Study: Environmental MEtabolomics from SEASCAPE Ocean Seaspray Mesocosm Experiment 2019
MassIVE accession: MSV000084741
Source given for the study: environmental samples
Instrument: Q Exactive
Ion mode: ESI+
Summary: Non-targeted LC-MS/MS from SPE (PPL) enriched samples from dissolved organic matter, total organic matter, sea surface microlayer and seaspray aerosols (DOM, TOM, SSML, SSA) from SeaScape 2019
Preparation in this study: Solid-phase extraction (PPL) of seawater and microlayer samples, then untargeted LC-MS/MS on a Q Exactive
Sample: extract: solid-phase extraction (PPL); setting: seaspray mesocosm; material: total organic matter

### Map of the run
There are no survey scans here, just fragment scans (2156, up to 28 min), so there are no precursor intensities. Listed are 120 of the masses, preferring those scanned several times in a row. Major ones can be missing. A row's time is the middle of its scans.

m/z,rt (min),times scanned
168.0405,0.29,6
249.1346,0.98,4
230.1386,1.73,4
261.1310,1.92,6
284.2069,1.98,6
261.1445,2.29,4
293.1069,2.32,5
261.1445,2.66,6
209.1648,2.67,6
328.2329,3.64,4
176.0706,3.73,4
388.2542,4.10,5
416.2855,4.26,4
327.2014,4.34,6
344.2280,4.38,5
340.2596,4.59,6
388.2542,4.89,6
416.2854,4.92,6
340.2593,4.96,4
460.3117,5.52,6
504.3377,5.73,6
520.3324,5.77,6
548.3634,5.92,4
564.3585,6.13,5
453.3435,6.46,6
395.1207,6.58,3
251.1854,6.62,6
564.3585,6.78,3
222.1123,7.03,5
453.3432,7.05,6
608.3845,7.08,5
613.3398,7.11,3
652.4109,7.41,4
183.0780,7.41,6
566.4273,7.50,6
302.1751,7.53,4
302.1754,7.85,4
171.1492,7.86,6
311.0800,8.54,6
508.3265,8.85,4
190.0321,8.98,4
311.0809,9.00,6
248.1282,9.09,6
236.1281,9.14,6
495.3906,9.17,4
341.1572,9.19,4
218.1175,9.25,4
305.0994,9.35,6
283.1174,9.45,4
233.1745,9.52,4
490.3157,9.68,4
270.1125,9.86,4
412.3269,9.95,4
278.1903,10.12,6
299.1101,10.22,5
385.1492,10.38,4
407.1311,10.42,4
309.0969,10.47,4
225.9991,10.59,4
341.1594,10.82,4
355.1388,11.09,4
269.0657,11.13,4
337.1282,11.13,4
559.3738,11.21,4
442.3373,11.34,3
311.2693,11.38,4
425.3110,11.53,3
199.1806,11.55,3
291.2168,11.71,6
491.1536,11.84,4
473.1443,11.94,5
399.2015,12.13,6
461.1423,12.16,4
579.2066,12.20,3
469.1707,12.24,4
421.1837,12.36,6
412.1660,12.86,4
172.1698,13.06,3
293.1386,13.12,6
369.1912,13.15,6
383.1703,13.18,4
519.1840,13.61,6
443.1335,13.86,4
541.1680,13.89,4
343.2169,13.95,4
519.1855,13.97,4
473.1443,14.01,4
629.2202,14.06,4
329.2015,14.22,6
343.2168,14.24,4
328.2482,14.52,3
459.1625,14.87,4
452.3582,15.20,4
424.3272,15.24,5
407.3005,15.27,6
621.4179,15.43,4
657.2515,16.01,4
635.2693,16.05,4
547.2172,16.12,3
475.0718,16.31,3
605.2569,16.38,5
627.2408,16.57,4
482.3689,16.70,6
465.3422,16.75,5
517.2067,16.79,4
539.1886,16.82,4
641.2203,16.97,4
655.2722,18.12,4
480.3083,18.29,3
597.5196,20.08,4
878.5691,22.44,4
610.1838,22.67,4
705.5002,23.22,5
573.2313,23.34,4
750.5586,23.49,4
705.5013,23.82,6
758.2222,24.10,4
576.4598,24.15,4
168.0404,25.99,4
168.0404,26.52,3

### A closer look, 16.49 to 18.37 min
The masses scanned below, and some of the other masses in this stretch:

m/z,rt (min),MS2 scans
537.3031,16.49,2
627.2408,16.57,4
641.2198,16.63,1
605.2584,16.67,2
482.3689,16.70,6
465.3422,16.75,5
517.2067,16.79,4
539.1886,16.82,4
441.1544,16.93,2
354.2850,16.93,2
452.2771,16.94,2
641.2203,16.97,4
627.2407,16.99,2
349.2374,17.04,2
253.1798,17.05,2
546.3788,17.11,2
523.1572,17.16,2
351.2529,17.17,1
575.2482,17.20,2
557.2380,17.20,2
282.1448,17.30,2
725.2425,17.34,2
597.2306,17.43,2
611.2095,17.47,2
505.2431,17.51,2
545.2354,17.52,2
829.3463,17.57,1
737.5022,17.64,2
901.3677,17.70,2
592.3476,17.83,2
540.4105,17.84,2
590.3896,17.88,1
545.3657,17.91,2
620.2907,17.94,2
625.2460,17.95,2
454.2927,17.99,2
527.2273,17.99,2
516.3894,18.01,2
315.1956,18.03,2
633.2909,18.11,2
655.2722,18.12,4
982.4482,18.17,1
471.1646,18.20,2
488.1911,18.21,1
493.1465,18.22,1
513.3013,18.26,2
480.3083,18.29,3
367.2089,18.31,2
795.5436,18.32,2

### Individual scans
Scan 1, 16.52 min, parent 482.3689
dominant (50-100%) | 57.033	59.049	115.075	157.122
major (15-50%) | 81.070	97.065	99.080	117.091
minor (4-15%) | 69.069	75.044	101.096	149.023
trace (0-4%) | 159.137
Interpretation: Likely formula C24H48O8 ([M+NH4]+, ion C24H52NO8+). Confidence 0.89. Likely class: Organooxygen compounds.
Ranked candidates for C24H48O8 [M+NH4]+: 22% C=CCOCC(C)OCC(C)OCC(C)OCC(C)OCC(C)OCC(C)OCC(C)O (in silico); 78% other
Annotated peaks: 57.033: C3H5O+; 59.049: C3H7O+; 69.069: C5H9+; 75.044: C3H7O2+; 81.070: C6H9+; 97.065: C6H9O+; 99.080: C6H11O+; 101.096: C6H13O+; 115.075: C6H11O2+; 117.091: C6H13O2+; 149.023: C8H5O3+; 157.122: C9H17O2+

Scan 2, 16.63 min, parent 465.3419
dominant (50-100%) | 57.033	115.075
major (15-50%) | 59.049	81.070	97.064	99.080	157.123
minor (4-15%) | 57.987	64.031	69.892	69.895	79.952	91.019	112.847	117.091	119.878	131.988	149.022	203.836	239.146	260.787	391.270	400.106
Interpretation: Elutes with scan 1, and the two masses fit one molecule, C24H48O8, as [M+NH4]+ there and [M+H]+ here. The ion is then C24H49O8+.
Ranked candidates: 16% C=CCOCC(C)OCC(C)OCC(C)OCC(C)OCC(C)OCC(C)OCC(C)O as [M+H]+ (in silico); 10% PPG (8), CC(O)COC(C)COC(C)COC(C)COC(C)COC(C)COC(C)COC(C)CO as [M+H-H2O]+; 74% other
Annotated peaks: 57.033: C3H5O+; 59.049: C3H7O+; 81.070: C6H9+; 97.064: C6H9O+; 99.080: C6H11O+; 115.075: C6H11O2+; 117.091: C6H13O2+; 149.022: C8H5O3+; 157.123: C9H17O2+

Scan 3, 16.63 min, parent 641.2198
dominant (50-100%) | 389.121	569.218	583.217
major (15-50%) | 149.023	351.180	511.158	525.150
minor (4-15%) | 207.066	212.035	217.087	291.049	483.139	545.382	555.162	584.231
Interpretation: Best ion formula, uncertain: C31H38NaO13+. Confidence 0.51.
Annotated peaks: 149.023: C8H5O3+; 207.066: C11H11O4+; 291.049: C14H11O7+; 351.180: C19H27O6+; 389.121: C18H22NaO8+; 511.158: C25H28NaO10+; 583.217: C31H35O11+

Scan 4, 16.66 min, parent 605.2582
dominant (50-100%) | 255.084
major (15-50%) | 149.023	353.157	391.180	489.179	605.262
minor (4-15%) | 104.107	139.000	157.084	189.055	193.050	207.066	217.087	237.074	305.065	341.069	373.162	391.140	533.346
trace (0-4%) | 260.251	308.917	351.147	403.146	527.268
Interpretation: Best ion formula, uncertain: C31H41O12+. A better scan would help confirm this.

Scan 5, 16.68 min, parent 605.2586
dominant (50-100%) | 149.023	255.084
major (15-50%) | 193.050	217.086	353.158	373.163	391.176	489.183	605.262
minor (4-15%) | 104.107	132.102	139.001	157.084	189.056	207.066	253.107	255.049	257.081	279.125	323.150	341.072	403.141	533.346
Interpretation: Best ion formula, uncertain: C31H41O12+. A better scan would help confirm this.

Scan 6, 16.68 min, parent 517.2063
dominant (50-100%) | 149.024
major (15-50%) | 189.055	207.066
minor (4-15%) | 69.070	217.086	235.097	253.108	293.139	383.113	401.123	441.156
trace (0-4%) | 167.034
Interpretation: Likely formula C27H32O10 ([M+H]+, ion C27H33O10+). Confidence 0.73.
Annotated peaks: 69.070: C5H9+; 149.024: C8H5O3+; 189.055: C11H9O3+; 207.066: C11H11O4+; 217.086: C13H13O3+; 235.097: C13H15O4+; 253.108: C13H17O5+; 293.139: C16H21O5+; 383.113: C21H19O7+; 401.123: C21H21O8+

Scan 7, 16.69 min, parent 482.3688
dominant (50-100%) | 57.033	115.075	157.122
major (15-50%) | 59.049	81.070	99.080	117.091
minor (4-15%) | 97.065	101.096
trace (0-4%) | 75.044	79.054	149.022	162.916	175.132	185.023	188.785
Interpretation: Likely formula C24H48O8 ([M+NH4]+, ion C24H52NO8+). Confidence 0.89. Likely class: Organooxygen compounds.
Ranked candidates for C24H48O8 [M+NH4]+: 22% C=CCOCC(C)OCC(C)OCC(C)OCC(C)OCC(C)OCC(C)OCC(C)O (in silico); 78% other
Annotated peaks: 57.033: C3H5O+; 59.049: C3H7O+; 81.070: C6H9+; 97.065: C6H9O+; 99.080: C6H11O+; 101.096: C6H13O+; 115.075: C6H11O2+; 117.091: C6H13O2+; 157.122: C9H17O2+

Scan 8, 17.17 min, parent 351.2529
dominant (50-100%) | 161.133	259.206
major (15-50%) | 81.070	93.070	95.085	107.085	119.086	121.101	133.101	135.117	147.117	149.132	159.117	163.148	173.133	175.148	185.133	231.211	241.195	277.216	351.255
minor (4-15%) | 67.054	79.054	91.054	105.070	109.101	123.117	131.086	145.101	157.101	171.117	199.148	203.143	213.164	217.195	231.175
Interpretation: Probably MG 18:4, C21H34O4, as [M+H]+. Confidence 0.72.
Annotated peaks: 67.054: C5H7+; 79.054: C6H7+; 81.070: C6H9+; 91.054: C7H7+; 93.070: C7H9+; 95.085: C7H11+; 105.070: C8H9+; 107.085: C8H11+; 109.101: C8H13+; 119.086: C9H11+; 121.101: C9H13+; 123.117: C9H15+; 131.086: C10H11+; 133.101: C10H13+; 135.117: C10H15+; 145.101: C11H13+; 147.117: C11H15+; 149.132: C11H17+; 157.101: C12H13+; 159.117: C12H15+; 161.133: C12H17+; 163.148: C12H19+; 171.117: C13H15+; 173.133: C13H17+; 175.148: C13H19+; 185.133: C14H17+; 203.143: C14H19O+; 217.195: C16H25+; 231.211: C17H27+; 241.195: C18H25+; 259.206: C18H27O+ loss of C3H8O3; 277.216: C18H29O2+ loss of C3H6O2; 351.255: C21H35O4+ (precursor)

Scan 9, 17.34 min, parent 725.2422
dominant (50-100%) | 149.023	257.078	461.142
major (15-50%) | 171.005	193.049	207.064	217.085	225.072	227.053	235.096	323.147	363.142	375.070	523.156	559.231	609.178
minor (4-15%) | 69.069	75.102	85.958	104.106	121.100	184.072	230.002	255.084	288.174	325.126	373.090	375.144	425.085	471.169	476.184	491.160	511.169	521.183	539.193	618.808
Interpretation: Small ions: 69.069 C5H9+.

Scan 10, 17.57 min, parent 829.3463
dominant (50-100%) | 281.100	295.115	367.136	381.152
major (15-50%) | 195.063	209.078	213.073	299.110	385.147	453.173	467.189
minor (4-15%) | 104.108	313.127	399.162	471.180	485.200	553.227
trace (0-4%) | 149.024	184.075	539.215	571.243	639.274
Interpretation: Best ion formula, uncertain: C37H58NaO19+. Confidence 0.59.
Annotated peaks: 195.063: C8H12NaO4+; 209.078: C9H14NaO4+; 213.073: C8H14NaO5+; 281.100: C12H18NaO6+; 295.115: C13H20NaO6+; 299.110: C12H20NaO7+; 313.127: C13H22NaO7+; 367.136: C16H24NaO8+; 381.152: C17H26NaO8+; 385.147: C16H26NaO9+; 399.162: C17H28NaO9+; 453.173: C20H30NaO10+; 467.189: C21H32NaO10+; 485.200: C21H34NaO11+; 553.227: C27H37O12+

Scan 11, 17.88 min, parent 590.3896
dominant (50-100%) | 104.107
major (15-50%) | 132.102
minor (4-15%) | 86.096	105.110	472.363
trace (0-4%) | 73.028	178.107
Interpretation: Ranked ion formulas (unconfirmed): C30H56NO10+, score 0.78. Under C30H56NO10+: fragment formulas: 472.363 C26H50NO6+, 132.102 C6H14NO2+, 104.107 C5H14NO+, 86.096 C5H12N+.

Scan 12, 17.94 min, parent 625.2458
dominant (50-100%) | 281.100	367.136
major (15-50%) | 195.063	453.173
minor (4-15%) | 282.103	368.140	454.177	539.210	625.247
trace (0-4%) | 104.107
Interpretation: [M+Na]+ of C28H42O14; best candidate, uncertain: CC1CC(=O)OC(C)CC(=O)OC(C)CC(=O)OC(C)CC(=O)OC(C)CC(=O)OC(C)CC(=O)OC(C)CC(=O)O1. Confidence 0.59. Likely class: Carboxylic acids and derivatives.
Ranked candidates for C28H42O14 [M+Na]+: 59% CC1CC(=O)OC(C)CC(=O)OC(C)CC(=O)OC(C)CC(=O)OC(C)CC(=O)OC(C)CC(=O)OC(C)CC(=O)O1; 6% CCC1OC(=O)C(CC)OC(=O)C(CC)OC(=O)C(CC)OC(=O)C(CC)OC(=O)C(CC)OC(=O)C(CC)OC1=O; 35% other
Annotated peaks: 195.063: C8H12NaO4+; 281.100: C12H18NaO6+; 367.136: C16H24NaO8+; 453.173: C20H30NaO10+; 539.210: C24H36NaO12+ loss of C4H6O2; 625.247: C28H42NaO14+ (precursor)

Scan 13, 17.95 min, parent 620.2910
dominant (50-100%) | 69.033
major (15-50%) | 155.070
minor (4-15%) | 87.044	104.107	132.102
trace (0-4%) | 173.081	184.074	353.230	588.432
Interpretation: Elutes with scan 12, and together they fit one molecule, C28H42O14, as [M+Na]+ there and [M+NH4]+ here. The ion is then C28H46NO14+.
Annotated peaks: 69.033: C4H5O+; 87.044: C4H7O2+; 155.070: C8H11O3+

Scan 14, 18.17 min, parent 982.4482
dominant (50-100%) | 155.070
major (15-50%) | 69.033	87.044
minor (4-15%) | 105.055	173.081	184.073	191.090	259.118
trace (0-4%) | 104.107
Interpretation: Likely formula C44H68O23 ([M+NH4]+, ion C44H72NO23+). Confidence 0.88.
Ranked candidates for C44H68O23 [M+NH4]+: 19% CC(O)CC(=O)OC(C)CC(=O)OC(C)CC(=O)OC(C)CC(=O)OC(C)CC(=O)OC(C)CC(=O)OC(C)CC(=O)OC(C)CC(=O)OC(C)CC(=O)OC(C)CC(=O)OC(C)CC(=O)O (in silico); 81% other
Annotated peaks: 69.033: C4H5O+; 87.044: C4H7O2+; 105.055: C4H9O3+; 155.070: C8H11O3+; 173.081: C8H13O4+; 259.118: C12H19O6+

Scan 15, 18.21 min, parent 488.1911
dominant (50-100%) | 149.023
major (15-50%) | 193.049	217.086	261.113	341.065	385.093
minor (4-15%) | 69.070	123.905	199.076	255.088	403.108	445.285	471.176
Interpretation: Likely formula C25H26O9 ([M+NH4]+, ion C25H30NO9+). Confidence 0.90.
Annotated peaks: 69.070: C5H9+; 149.023: C8H5O3+; 193.049: C10H9O4+; 199.076: C13H11O2+; 217.086: C13H13O3+; 341.065: C18H13O7+

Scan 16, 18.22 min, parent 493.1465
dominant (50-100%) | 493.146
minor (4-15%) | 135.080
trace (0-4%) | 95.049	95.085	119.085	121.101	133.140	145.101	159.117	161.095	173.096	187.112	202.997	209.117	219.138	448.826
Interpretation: Appears at about the same time as scan 15, and the two masses fit one molecule, C25H26O9, as [M+NH4]+ there and [M+Na]+ here. The ion is then C25H26NaO9+.
Annotated peaks: 95.049: C6H7O+; 95.085: C7H11+; 119.085: C9H11+; 121.101: C9H13+; 135.080: C9H11O+; 145.101: C11H13+; 159.117: C12H15+; 161.095: C11H13O+; 173.096: C12H13O+; 187.112: C13H15O+; 209.117: C12H17O3+; 219.138: C14H19O2+; 493.146: C25H26NaO9+ (precursor)

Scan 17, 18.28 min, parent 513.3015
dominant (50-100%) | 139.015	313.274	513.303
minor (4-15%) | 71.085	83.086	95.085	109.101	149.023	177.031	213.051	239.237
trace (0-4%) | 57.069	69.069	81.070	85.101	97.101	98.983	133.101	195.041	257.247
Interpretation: Small ions: 95.085 C7H11+, 83.086 C6H11+.

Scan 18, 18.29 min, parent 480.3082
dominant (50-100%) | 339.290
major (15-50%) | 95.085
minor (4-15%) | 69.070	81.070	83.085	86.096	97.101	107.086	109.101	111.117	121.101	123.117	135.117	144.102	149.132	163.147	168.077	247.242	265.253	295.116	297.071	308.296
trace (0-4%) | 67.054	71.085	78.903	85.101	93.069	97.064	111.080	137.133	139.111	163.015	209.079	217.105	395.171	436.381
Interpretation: lysophosphatidylethanolamine; LPE 18:1; C23H46NO7P; [M+H]+.
Annotated peaks: 69.070: C5H9+; 81.070: C6H9+; 83.085: C6H11+; 95.085: C7H11+; 97.101: C7H13+; 107.086: C8H11+; 109.101: C8H13+; 111.117: C8H15+; 121.101: C9H13+; 123.117: C9H15+; 135.117: C10H15+; 144.102: C7H14NO2+; 149.132: C11H17+; 163.147: C12H19+; 168.077: C5H15NO3P+; 247.242: C18H31+; 265.253: C18H33O+; 339.290: C21H39O3+

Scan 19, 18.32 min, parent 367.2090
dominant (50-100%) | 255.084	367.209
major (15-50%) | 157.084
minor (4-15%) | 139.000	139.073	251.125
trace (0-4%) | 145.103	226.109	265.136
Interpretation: Likely formula C18H32O6 ([M+Na]+, ion C18H32NaO6+). Confidence 1.00. Likely class: Fatty Acyls.
Annotated peaks: 139.000: C4H4NaO4+; 139.073: C6H12NaO2+; 157.084: C6H14NaO3+; 251.125: C12H20NaO4+; 255.084: C10H16NaO6+; 367.209: C18H32NaO6+ (precursor)

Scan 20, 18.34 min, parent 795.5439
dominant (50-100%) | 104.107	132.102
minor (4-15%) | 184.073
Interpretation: Composition C39H80NaO14+; not identified further. Another ion of the same compound would help confirm this.

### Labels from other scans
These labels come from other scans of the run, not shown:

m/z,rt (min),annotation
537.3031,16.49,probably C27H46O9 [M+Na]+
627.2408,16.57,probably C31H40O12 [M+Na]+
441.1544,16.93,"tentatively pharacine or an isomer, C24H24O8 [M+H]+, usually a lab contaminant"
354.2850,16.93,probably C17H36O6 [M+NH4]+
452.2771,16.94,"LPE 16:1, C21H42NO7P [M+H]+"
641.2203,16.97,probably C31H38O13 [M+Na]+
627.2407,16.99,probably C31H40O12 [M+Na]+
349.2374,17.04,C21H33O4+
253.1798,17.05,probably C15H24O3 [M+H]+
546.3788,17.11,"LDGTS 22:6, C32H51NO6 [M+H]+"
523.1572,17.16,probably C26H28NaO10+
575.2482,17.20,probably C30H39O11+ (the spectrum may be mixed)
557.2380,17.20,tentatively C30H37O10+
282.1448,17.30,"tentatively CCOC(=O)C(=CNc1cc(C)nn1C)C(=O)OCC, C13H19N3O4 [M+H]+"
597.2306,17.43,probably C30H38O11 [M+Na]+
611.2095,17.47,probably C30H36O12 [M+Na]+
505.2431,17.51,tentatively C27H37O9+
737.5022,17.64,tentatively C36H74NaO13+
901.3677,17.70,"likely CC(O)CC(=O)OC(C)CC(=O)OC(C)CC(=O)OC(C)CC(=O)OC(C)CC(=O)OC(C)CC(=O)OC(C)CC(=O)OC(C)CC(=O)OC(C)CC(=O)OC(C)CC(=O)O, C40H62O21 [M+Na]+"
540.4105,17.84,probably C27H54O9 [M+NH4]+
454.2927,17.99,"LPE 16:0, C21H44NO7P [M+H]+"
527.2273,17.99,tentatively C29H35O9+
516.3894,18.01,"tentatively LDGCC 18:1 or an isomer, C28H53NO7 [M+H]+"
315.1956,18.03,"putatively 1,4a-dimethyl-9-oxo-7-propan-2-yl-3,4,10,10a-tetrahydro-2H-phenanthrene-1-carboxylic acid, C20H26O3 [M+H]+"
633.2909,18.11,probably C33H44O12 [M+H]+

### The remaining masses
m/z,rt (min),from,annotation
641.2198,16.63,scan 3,tentatively C31H38NaO13+
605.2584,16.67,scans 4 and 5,tentatively C31H41O12+
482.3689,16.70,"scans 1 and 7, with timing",probably [M+NH4]+ of the molecule that gives 465.3422 (C24H48O8)
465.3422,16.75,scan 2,probably C24H48O8 [M+H]+
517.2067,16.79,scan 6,probably C27H32O10 [M+H]+
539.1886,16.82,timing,probably [M+Na]+ of the molecule that gives 517.2067 (C27H32O10)
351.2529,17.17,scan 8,"likely MG 18:4, C21H34O4 [M+H]+"
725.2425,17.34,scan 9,unlabelled
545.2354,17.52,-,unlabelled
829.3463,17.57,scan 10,tentatively C37H58NaO19+
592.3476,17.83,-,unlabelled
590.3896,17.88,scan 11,unlabelled
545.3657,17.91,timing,probably [M+Na]+ of the molecule that gives 540.4105 (C27H54O9)
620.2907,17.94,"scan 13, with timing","probably [M+NH4]+ of the molecule that gives 625.2460 (C28H42O14), usually a lab contaminant"
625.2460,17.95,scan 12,"tentatively CC1CC(=O)OC(C)CC(=O)OC(C)CC(=O)OC(C)CC(=O)OC(C)CC(=O)OC(C)CC(=O)OC(C)CC(=O)O1, C28H42O14 [M+Na]+, usually a lab contaminant"
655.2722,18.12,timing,probably [M+Na]+ of the molecule that gives 633.2909 (C33H44O12)
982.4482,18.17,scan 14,probably C44H68O23 [M+NH4]+
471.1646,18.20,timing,probably [M+H]+ of the molecule that gives 488.1911 (C25H26O9)
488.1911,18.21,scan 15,probably C25H26O9 [M+NH4]+
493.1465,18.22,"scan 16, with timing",probably [M+Na]+ of the molecule that gives 488.1911 (C25H26O9)
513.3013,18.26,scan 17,unlabelled
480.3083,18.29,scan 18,"LPE 18:1, C23H46NO7P [M+H]+"
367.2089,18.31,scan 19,probably C18H32O6 [M+Na]+
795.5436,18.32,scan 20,probably C39H80NaO14+

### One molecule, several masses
- At 16.75 min, 2 masses probably come from one molecule, C24H48O8: 465.3422 [M+H]+ and 482.3689 [M+NH4]+.
- At 16.79 min, 2 masses probably come from one molecule, C27H32O10: 517.2067 [M+H]+ and 539.1886 [M+Na]+.
- At 17.84 min, 2 masses probably come from one molecule, C27H54O9: 540.4105 [M+NH4]+ and 545.3657 [M+Na]+.
- At 17.95 min, 2 masses probably come from one molecule, tentatively CC1CC(=O)OC(C)CC(=O)OC(C)CC(=O)OC(C)CC(=O)OC(C)CC(=O)OC(C)CC(=O)OC(C)CC(=O)O1 (C28H42O14), usually a lab contaminant: 625.2460 [M+Na]+ and 620.2907 [M+NH4]+.
- At 18.11 min, 2 masses probably come from one molecule, C33H44O12: 633.2909 [M+H]+ and 655.2722 [M+Na]+.
- At 18.21 min, 3 masses probably come from one molecule, C25H26O9: 488.1911 [M+NH4]+, 471.1646 [M+H]+ and 493.1465 [M+Na]+.